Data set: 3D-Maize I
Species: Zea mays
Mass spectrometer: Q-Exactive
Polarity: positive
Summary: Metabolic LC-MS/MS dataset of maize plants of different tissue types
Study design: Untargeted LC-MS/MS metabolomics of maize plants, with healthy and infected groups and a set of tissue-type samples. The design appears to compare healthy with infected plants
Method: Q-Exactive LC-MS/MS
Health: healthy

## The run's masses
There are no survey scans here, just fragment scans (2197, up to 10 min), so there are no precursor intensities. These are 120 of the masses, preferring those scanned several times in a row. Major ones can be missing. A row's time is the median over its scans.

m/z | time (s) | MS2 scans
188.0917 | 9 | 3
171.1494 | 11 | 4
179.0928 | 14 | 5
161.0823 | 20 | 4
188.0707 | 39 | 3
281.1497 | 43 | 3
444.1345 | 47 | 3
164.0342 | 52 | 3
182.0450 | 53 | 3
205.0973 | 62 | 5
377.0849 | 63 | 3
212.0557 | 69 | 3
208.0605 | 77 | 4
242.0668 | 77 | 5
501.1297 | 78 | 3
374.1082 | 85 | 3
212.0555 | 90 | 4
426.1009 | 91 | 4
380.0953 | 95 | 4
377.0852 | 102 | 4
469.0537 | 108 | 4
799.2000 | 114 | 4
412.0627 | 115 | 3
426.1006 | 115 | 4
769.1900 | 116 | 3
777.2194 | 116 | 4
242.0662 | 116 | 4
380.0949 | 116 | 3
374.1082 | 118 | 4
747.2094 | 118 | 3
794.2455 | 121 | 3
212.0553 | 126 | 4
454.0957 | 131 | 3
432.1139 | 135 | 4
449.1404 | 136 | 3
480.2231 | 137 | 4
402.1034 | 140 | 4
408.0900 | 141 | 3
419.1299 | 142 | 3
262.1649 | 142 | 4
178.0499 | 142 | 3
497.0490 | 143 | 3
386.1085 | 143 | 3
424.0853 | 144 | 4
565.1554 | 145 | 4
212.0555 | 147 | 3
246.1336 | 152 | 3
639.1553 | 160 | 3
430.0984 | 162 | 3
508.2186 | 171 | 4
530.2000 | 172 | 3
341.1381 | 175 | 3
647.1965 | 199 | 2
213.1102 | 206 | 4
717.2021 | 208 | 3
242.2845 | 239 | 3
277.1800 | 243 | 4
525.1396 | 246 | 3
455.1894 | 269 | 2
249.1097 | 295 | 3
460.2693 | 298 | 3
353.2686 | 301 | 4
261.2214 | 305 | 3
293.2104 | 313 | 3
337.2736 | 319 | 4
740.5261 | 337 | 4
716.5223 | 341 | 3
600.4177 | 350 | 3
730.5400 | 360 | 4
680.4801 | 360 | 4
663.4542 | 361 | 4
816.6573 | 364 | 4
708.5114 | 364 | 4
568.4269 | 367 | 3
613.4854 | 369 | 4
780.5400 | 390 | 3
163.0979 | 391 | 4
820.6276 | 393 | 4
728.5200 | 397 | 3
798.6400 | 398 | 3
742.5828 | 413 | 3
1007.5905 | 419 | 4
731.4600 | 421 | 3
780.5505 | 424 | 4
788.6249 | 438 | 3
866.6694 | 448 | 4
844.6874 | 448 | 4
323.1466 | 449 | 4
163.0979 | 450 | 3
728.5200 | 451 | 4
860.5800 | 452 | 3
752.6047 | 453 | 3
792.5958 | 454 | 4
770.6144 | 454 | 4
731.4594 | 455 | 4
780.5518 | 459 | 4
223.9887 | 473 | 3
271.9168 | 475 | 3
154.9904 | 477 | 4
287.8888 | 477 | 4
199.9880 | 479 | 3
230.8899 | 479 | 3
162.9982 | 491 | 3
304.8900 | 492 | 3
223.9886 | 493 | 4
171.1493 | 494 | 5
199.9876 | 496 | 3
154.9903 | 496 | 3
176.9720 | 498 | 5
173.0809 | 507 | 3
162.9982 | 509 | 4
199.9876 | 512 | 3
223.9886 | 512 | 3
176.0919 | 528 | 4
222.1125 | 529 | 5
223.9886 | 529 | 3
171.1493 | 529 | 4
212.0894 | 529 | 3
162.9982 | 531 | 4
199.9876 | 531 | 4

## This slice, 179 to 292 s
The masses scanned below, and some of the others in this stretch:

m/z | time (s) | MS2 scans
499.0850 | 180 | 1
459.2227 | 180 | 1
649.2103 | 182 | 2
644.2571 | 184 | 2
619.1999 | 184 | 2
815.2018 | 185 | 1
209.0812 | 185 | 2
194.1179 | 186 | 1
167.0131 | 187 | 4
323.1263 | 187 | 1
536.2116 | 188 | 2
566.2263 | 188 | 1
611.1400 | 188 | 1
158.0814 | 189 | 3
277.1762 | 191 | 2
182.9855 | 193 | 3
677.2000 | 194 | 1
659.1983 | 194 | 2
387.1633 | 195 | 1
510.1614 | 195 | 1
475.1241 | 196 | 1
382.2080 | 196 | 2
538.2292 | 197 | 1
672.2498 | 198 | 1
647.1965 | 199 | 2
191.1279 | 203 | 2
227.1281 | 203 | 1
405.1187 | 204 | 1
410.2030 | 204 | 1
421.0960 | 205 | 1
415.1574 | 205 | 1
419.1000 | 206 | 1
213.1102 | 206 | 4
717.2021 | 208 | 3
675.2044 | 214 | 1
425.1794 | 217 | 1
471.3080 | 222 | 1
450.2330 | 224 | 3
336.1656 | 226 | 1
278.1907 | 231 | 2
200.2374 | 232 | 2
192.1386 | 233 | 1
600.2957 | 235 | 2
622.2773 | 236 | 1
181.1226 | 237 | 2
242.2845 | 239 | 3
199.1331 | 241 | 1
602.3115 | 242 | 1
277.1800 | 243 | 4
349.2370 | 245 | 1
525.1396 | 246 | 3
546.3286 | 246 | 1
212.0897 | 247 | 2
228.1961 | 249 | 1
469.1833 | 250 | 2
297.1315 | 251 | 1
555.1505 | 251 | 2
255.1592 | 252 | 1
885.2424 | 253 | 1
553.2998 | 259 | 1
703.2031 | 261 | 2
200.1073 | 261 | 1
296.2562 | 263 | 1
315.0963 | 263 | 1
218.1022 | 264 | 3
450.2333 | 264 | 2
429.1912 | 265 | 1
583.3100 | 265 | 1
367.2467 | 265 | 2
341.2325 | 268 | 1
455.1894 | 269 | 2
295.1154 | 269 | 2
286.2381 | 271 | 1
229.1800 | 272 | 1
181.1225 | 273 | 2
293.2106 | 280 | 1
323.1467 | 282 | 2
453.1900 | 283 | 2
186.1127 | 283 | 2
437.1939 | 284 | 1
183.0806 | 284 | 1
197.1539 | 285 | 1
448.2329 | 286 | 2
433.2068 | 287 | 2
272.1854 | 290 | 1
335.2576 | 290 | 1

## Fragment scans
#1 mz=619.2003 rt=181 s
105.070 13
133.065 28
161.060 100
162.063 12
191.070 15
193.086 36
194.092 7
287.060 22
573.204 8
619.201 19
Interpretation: C28H36NaO14+; most likely C28H36O14 as [M+Na]+. No structure assigned. This ion alone may not settle the call. (p = 0.91).
Assigned peaks: 105.070 C8H9+; 133.065 C9H9O+; 161.060 C10H9O2+; 191.070 C11H11O3+; 193.086 C11H13O3+; 619.201 C28H36NaO14+ precursor

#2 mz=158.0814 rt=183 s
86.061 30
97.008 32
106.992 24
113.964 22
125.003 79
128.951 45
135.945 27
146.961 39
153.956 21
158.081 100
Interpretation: Composition C7H12NO3+; not identified further. This ion alone may not settle the call. Some main peaks are unassigned, so the spectrum may be mixed.

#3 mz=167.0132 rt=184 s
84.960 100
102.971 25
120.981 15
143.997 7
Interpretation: Likely inorganic or metal-containing ion. (p = 0.80)

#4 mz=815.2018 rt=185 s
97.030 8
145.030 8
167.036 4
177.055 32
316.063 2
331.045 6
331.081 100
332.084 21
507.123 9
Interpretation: [M+H]+ of C38H38O20: COc1cc(-c2cc(=O)c3c(O)cc(OC4OC(C(=O)O)C(O)C(O)C4OC4OC(COC(=O)C=Cc5ccc(O)cc5)C(O)C(O)C4O)cc3o2)cc(OC)c1O, or an isomer much like it. (p = 0.91). Likely class: Flavonoids.
Assigned peaks: 177.055 C10H9O3+; 331.045 C16H11O8+; 331.081 C17H15O7+; 507.123 C16H27O18+

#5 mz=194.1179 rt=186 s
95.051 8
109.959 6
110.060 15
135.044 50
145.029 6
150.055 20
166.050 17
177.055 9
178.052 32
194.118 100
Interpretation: C11H16NO2+; most likely C11H15NO2 as [M+H]+. No structure assigned.

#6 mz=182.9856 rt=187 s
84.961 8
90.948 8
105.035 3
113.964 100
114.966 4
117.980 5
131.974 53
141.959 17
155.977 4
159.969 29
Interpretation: Likely inorganic or metal-containing ion. (p = 0.80)

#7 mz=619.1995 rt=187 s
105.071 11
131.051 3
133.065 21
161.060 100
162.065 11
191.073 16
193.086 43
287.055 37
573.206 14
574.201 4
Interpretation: C28H36NaO14+; most likely C28H36O14 as [M+Na]+. No structure assigned. (p = 0.75).
Assigned peaks: 133.065 C9H9O+; 161.060 C10H9O2+; 193.086 C11H13O3+

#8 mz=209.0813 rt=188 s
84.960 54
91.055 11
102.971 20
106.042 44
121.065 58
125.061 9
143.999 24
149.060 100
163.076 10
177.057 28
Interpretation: Composition C11H13O4+; not identified further. A better scan would help confirm this. (p = 0.98).
Assigned peaks: 91.055 C7H7+ (loss of C4H6O4); 106.042 C7H6O+•; 121.065 C8H9O+ (loss of C3H4O3); 149.060 C9H9O2+ (loss of C2H4O2); 163.076 C10H11O2+ (loss of CH2O2)

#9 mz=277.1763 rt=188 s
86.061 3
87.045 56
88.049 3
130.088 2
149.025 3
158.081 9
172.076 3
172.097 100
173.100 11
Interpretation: Tentative composition C12H25N2O5+. (p = 0.90).
Assigned peaks: 87.045 C4H7O2+ (loss of C8H18N2O3); 158.081 C7H12NO3+ (loss of C5H13NO2); 172.097 C8H14NO3+ (loss of C4H11NO2)

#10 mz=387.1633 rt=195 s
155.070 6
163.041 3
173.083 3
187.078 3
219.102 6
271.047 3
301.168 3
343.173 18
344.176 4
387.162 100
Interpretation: C16H28NaO9+; most likely C16H28O9 as [M+Na]+. No structure assigned. This ion alone may not settle the call. (p = 0.93).
Assigned peaks: 155.070 C8H11O3+; 219.102 C13H15O3+; 343.173 C15H28NaO7+ (loss of CO2); 387.162 C16H28NaO9+ precursor

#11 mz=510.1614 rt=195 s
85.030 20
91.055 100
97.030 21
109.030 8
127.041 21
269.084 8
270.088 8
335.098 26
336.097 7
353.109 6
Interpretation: C23H28NO12+; most likely C23H24O12 as [M+NH4]+. No structure assigned. A better scan would help confirm this. (p = 0.91).
Assigned peaks: 91.055 C7H7+; 109.030 C6H5O2+; 335.098 C13H19O10+ (loss of C10H9NO2); 353.109 C13H21O11+ (loss of C10H7NO)

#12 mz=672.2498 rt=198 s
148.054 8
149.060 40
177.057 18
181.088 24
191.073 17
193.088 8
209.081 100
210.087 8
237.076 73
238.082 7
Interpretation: Composition C30H42NO16+; not identified further. (p = 0.93).
Assigned peaks: 149.060 C9H9O2+; 177.057 C13H7N+•; 181.088 C13H11N+•; 191.073 C14H9N+•; 209.081 C11H13O4+; 237.076 C12H13O5+

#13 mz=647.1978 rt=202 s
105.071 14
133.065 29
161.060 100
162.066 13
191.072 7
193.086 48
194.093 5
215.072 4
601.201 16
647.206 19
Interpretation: Tentative composition C31H35O15+. This ion alone may not settle the call. (p = 0.54).
Assigned peaks: 133.065 C9H9O+; 161.060 C10H9O2+; 193.086 C11H13O3+; 647.206 C31H35O15+ precursor

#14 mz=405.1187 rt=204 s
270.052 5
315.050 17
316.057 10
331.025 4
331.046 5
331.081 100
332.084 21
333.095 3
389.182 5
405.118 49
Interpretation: C20H21O9+; most likely C20H20O9 as [M+H]+. No structure assigned. (p = 0.90). Likely class: Flavonoids.
Assigned peaks: 315.050 C16H11O7+ (loss of C4H10O2); 331.046 C16H11O8+ (loss of C4H10O); 331.081 C17H15O7+ (loss of C3H6O2); 405.118 C20H21O9+ precursor

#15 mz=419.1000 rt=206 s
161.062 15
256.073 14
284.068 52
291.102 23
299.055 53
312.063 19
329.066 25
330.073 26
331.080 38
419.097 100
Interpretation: Composition C20H19O10+; not identified further. (p = 0.95).
Assigned peaks: 256.073 C15H12O4+•; 284.068 C16H12O5+•; 299.055 C16H11O6+ (loss of C4H8O4); 312.063 C17H12O6+•; 329.066 C17H13O7+ (loss of C3H6O3); 419.097 C20H19O10+ precursor

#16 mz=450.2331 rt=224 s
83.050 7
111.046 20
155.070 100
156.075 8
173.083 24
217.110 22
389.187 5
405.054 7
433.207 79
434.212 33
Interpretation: Composition C20H36NO10+; not identified further. (p = 0.99). Likely class: Carboxylic acids and derivatives.
Assigned peaks: 155.070 C8H11O3+; 173.083 C11H11NO+•; 217.110 C13H15NO2+•; 433.207 C20H33O10+ (loss of NH3)

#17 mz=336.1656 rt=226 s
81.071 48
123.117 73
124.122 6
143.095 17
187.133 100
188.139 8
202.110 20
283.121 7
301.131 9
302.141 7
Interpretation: Fragments with one fitting formula: 123.117 C9H15+, 81.071 C6H9+.

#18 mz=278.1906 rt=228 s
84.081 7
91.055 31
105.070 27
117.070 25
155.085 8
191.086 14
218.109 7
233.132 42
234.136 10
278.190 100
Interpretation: Composition C20H24N+; not identified further. (p = 1.00). Likely class: Dibenzocycloheptenes.
Assigned peaks: 84.081 C5H10N+ (loss of C15H14); 91.055 C7H7+ (loss of C13H17N); 105.070 C8H9+ (loss of C12H15N); 117.070 C9H9+ (loss of C11H15N); 155.085 C12H11+ (loss of C8H13N); 191.086 C15H11+ (loss of C5H13N); 218.109 C17H14+•; 233.132 C18H17+ (loss of C2H7N); 278.190 C20H24N+ precursor

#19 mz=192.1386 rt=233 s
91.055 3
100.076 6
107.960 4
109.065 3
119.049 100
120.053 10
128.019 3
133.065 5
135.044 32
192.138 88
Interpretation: Composition C12H18NO+; not identified further. (p = 1.00). Likely class: Benzene and substituted derivatives.
Assigned peaks: 100.076 C5H10NO+ (loss of C7H8); 119.049 C8H7O+ (loss of C4H11N); 133.065 C9H9O+ (loss of C3H9N); 192.138 C12H18NO+ precursor

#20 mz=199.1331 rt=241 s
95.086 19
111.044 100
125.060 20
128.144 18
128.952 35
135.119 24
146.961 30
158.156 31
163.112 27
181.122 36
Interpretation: C11H19O3+; most likely C11H18O3 as [M+H]+. No structure assigned. (p = 0.98).
Assigned peaks: 95.086 C7H11+ (loss of C4H8O3); 111.044 C6H7O2+ (loss of C5H12O); 125.060 C7H9O2+ (loss of C4H10O); 163.112 C11H15O+ (loss of 2 H2O); 181.122 C11H17O2+ (loss of H2O)

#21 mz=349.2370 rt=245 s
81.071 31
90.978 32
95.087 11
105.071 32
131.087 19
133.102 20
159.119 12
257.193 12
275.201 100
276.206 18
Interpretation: Composition C21H33O4+; not identified further. (p = 0.93).
Assigned peaks: 95.087 C7H11+; 131.087 C10H11+; 133.102 C10H13+; 275.201 C18H27O2+ (loss of C3H6O2)
Structure candidates for C21H32O4 [M+H]+, most likely first: 5beta-dihydrocorticosterone, CC12CC(O)C3C(CCC4CC(=O)CCC43C)C1CCC2C(=O)CO, p=0.14; CCC(=O)OC1CCC2C3CCC45CC(O)CCC4(O5)C3CCC12C, p=0.05; C=C(C(=O)OC)C1CCC(C)=CCCC(C)(O)C=CCC2(C)OC2C1, p=0.05; other, p=0.76

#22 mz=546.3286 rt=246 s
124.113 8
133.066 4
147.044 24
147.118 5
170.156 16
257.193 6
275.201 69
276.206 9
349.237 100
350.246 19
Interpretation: C27H48NO10+; most likely C27H44O10 as [M+NH4]+. No structure assigned. (p = 0.96).
Assigned peaks: 133.066 C9H9O+; 147.044 C9H7O2+; 147.118 C11H15+; 275.201 C18H27O2+; 349.237 C21H33O4+ (loss of C6H15NO6); 350.246 C21H34O4+•

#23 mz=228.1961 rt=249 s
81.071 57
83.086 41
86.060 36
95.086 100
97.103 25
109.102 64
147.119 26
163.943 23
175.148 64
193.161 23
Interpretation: Composition C13H26NO2+; not identified further. (p = 1.00). Likely class: Fatty Acyls.
Assigned peaks: 81.071 C6H9+ (loss of C7H17NO2); 83.086 C6H11+ (loss of C7H15NO2); 86.060 C4H8NO+ (loss of C9H18O); 95.086 C7H11+ (loss of C6H15NO2); 109.102 C8H13+ (loss of C5H13NO2); 175.148 C13H19+ (loss of 2 H2O + NH3)

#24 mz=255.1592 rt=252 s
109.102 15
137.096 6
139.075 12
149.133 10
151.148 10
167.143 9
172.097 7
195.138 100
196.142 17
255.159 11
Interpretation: Composition C14H23O4+; not identified further. (p = 0.99).
Assigned peaks: 109.102 C8H13+ (loss of C6H10O4); 137.096 C9H13O+ (loss of C5H10O3); 139.075 C8H11O2+ (loss of C6H12O2); 149.133 C11H17+ (loss of C3H6O4); 151.148 C11H19+ (loss of C3H4O4); 167.143 C11H19O+ (loss of C3H4O3); 195.138 C12H19O2+ (loss of C2H4O2); 255.159 C14H23O4+ precursor

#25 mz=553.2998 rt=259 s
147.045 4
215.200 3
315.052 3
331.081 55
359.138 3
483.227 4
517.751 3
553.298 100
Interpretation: Composition C27H46NaO10+; not identified further. This ion alone may not settle the call.

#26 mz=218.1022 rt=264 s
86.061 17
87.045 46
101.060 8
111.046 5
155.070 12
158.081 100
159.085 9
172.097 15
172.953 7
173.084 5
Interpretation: C9H16NO5+; most likely C9H15NO5 as [M+H]+. No structure assigned. (p = 0.98). Likely class: Carboxylic acids and derivatives.
Assigned peaks: 86.061 C4H8NO+ (loss of C5H8O4); 87.045 C4H7O2+ (loss of C5H9NO3); 101.060 C5H9O2+ (loss of C4H7NO3); 155.070 C8H11O3+ (loss of CH5NO2); 158.081 C7H12NO3+ (loss of C2H4O2); 172.097 C8H14NO3+ (loss of CH2O2)
Structure candidates for C9H15NO5 [M+H]+, most likely first: 2-[2-acetyloxyethyl(formyl)amino]ethyl acetate, CC(=O)OCCN(C=O)CCOC(C)=O, p=0.11; other, p=0.89

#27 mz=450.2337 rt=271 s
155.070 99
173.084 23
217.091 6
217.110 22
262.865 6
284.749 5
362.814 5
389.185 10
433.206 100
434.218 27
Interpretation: Composition C20H36NO10+; not identified further. (p = 0.99). Likely class: Carboxylic acids and derivatives.
Assigned peaks: 155.070 C8H11O3+; 173.084 C11H11NO+•; 217.110 C13H15NO2+•; 433.206 C20H33O10+ (loss of NH3); 434.218 C20H34O10+•

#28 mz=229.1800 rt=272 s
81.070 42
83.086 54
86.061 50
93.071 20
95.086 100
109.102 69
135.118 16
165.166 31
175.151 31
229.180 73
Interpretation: C13H25O3+; most likely C13H24O3 as [M+H]+. No structure assigned. (p = 0.95).
Assigned peaks: 81.070 C6H9+ (loss of C7H16O3); 83.086 C6H11+ (loss of C7H14O3); 95.086 C7H11+ (loss of C6H14O3); 109.102 C8H13+ (loss of C5H12O3); 135.118 C10H15+; 229.180 C13H25O3+ precursor
Structure candidates for C13H24O3 [M+H]+, most likely first: 12-keto tridecanoic acid, CC(=O)CCCCCCCCCCC(=O)O, p=0.19; other, p=0.81

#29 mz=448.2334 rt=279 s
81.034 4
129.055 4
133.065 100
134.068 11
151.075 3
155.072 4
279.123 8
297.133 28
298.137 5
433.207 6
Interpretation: C24H34NO7+; most likely C24H30O7 as [M+NH4]+. No structure assigned. (p = 0.91). Likely class: Benzene and substituted derivatives.
Assigned peaks: 81.034 C5H5O+; 133.065 C9H9O+; 279.123 C15H19O5+ (loss of C9H15NO2); 297.133 C15H21O6+ (loss of C9H13NO)

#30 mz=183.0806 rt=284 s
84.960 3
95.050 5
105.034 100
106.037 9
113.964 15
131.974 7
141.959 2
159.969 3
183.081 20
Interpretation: C13H10O, seen as [M+H]+; assigned to Benzophenone, O=C(c1ccccc1)c1ccccc1. (p = 0.95). Likely class: Benzene and substituted derivatives.
Assigned peaks: 95.050 C6H7O+ (loss of C7H4); 105.034 C7H5O+ benzoyl; 183.081 C13H11O+ precursor
Structure candidates for C13H10O [M+H]+, most likely first: Benzophenone, O=C(c1ccccc1)c1ccccc1, p=0.95; other, p=0.05

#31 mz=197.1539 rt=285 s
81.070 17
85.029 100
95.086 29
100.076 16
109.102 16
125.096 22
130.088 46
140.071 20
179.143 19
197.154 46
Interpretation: Composition C12H21O2+; not identified further. (p = 0.99).
Assigned peaks: 81.070 C6H9+ (loss of C6H12O2); 85.029 C4H5O2+ (loss of C8H16); 95.086 C7H11+ (loss of C5H10O2); 109.102 C8H13+ (loss of C4H8O2); 125.096 C8H13O+ (loss of C4H8O); 179.143 C12H19O+ (loss of H2O); 197.154 C12H21O2+ precursor

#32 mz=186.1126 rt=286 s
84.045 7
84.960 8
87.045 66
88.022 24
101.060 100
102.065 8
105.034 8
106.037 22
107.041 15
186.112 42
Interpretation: Composition C9H16NO3+; not identified further. (p = 0.97).
Assigned peaks: 84.045 C4H6NO+ (loss of C5H10O2); 87.045 C4H7O2+ (loss of C5H9NO); 101.060 C5H9O2+ (loss of C4H7NO); 105.034 C7H5O+; 186.112 C9H16NO3+ precursor

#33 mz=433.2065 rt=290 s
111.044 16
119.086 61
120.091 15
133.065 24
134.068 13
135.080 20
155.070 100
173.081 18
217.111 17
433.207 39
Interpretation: C20H33O10+; most likely C20H32O10 as [M+H]+. No structure assigned. (p = 0.90). Likely class: Carboxylic acids and derivatives.
Assigned peaks: 111.044 C6H7O2+; 119.086 C9H11+; 133.065 C9H9O+; 135.080 C9H11O+; 155.070 C8H11O3+; 173.081 C8H13O4+; 433.207 C20H33O10+ precursor
Structure candidates for C20H32O10 [M+H]+, most likely first: 1,4,7,14,17,20-hexaoxacyclohexacosane-8,13,21,26-tetrone, O=C1CCCCC(=O)OCCOCCOC(=O)CCCCC(=O)OCCOCCO1, p=0.43; other, p=0.57

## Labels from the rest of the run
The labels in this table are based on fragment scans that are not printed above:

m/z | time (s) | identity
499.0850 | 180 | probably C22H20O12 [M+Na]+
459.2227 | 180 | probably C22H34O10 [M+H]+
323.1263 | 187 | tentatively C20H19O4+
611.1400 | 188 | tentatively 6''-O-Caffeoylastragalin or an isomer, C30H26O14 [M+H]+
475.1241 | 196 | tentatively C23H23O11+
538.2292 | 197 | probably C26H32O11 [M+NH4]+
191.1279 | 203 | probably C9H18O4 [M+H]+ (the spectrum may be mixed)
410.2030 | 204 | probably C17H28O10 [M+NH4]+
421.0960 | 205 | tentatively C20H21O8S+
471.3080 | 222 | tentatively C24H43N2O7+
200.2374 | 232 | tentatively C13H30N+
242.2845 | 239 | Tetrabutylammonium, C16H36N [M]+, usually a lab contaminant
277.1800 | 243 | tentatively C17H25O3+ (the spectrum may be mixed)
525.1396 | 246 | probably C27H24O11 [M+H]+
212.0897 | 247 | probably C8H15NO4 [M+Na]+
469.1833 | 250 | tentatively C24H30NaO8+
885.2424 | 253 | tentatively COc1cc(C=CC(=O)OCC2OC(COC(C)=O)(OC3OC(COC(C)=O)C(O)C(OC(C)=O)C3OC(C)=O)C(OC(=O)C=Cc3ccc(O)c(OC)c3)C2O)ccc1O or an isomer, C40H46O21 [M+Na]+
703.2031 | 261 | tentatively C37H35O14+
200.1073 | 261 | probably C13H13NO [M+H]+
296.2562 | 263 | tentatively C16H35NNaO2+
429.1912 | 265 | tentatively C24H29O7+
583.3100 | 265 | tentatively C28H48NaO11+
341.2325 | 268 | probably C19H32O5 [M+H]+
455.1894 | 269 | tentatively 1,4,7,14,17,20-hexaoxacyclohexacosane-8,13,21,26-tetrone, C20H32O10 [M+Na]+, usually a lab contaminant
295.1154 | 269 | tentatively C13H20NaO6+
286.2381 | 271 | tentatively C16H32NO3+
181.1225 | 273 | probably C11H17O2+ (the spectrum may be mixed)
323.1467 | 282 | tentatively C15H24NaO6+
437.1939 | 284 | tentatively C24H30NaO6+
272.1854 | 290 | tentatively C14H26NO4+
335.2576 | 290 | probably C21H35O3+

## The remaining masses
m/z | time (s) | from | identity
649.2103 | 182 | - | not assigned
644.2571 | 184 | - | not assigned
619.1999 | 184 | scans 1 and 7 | probably C28H36O14 [M+Na]+
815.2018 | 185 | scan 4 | COc1cc(-c2cc(=O)c3c(O)cc(OC4OC(C(=O)O)C(O)C(O)C4OC4OC(COC(=O)C=Cc5ccc(O)cc5)C(O)C(O)C4O)cc3o2)cc(OC)c1O or an isomer, C38H38O20 [M+H]+
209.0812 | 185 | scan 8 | probably C11H13O4+
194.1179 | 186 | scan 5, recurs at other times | probably C11H15NO2 [M+H]+ (perhaps background, or a peak's tail)
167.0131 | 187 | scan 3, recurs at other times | probably an inorganic or metal-containing ion (perhaps background, or a peak's tail)
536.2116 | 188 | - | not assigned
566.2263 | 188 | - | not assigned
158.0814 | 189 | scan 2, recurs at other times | probably C7H12NO3+ (the spectrum may be mixed) (perhaps background, or a peak's tail)
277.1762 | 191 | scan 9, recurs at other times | tentatively C12H25N2O5+ (perhaps background, or a peak's tail)
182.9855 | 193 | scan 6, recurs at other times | probably an inorganic or metal-containing ion (perhaps background, or a peak's tail)
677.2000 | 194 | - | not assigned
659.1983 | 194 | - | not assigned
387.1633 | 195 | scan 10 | probably C16H28O9 [M+Na]+
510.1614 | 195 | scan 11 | probably C23H24O12 [M+NH4]+
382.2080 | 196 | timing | probably [M+NH4]+ of the molecule that gives 387.1633 (C16H28O9)
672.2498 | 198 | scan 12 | C30H42NO16+
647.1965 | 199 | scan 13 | tentatively C31H35O15+
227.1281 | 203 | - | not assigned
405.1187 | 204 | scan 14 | probably C20H20O9 [M+H]+
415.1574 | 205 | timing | probably [M+Na]+ of the molecule that gives 410.2030 (C17H28O10)
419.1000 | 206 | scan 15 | C20H19O10+
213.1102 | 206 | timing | probably [M+Na]+ of the molecule that gives 191.1279 (C9H18O4)
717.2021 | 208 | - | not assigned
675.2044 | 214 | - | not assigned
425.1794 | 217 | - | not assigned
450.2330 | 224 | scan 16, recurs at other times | C20H36NO10+ (perhaps background, or a peak's tail)
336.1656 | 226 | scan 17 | not assigned
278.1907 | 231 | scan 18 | C20H24N+
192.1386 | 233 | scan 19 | C12H18NO+
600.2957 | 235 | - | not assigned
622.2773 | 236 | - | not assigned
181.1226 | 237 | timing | probably [M+H-H2O]+ of the molecule that gives 199.1331 (C11H18O3)
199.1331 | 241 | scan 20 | probably C11H18O3 [M+H]+
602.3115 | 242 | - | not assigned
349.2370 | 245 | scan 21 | C21H33O4+
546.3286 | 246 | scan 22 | probably C27H44O10 [M+NH4]+
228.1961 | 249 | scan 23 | C13H26NO2+
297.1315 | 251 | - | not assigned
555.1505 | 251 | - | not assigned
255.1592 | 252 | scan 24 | C14H23O4+
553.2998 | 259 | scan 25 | probably C27H46NaO10+
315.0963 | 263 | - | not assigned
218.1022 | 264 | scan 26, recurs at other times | probably C9H15NO5 [M+H]+ (perhaps background, or a peak's tail)
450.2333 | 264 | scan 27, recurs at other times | C20H36NO10+ (perhaps background, or a peak's tail)
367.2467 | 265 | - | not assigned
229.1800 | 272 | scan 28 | probably C13H24O3 [M+H]+
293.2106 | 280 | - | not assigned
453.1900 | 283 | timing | probably [M+Na]+ of the molecule that gives 448.2329 (C24H30O7)
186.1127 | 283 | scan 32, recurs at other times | C9H16NO3+ (perhaps background, or a peak's tail)
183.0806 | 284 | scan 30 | Benzophenone, C13H10O [M+H]+, usually a lab contaminant
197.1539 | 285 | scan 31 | C12H21O2+
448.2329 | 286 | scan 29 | probably C24H30O7 [M+NH4]+
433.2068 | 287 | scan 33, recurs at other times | probably C20H32O10 [M+H]+ (perhaps background, or a peak's tail)

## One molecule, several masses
- At 195 s, 2 masses probably come from one molecule, C16H28O9: 387.1633 [M+Na]+ and 382.2080 [M+NH4]+.
- At 203 s, 2 masses probably come from one molecule, C9H18O4: 191.1279 [M+H]+ and 213.1102 [M+Na]+.
- At 204 s, 2 masses probably come from one molecule, C17H28O10: 410.2030 [M+NH4]+ and 415.1574 [M+Na]+.
- At 241 s, 2 masses probably come from one molecule, C11H18O3: 199.1331 [M+H]+ and 181.1226 [M+H-H2O]+.
- At 286 s, 2 masses probably come from one molecule, C24H30O7: 448.2329 [M+NH4]+ and 453.1900 [M+Na]+.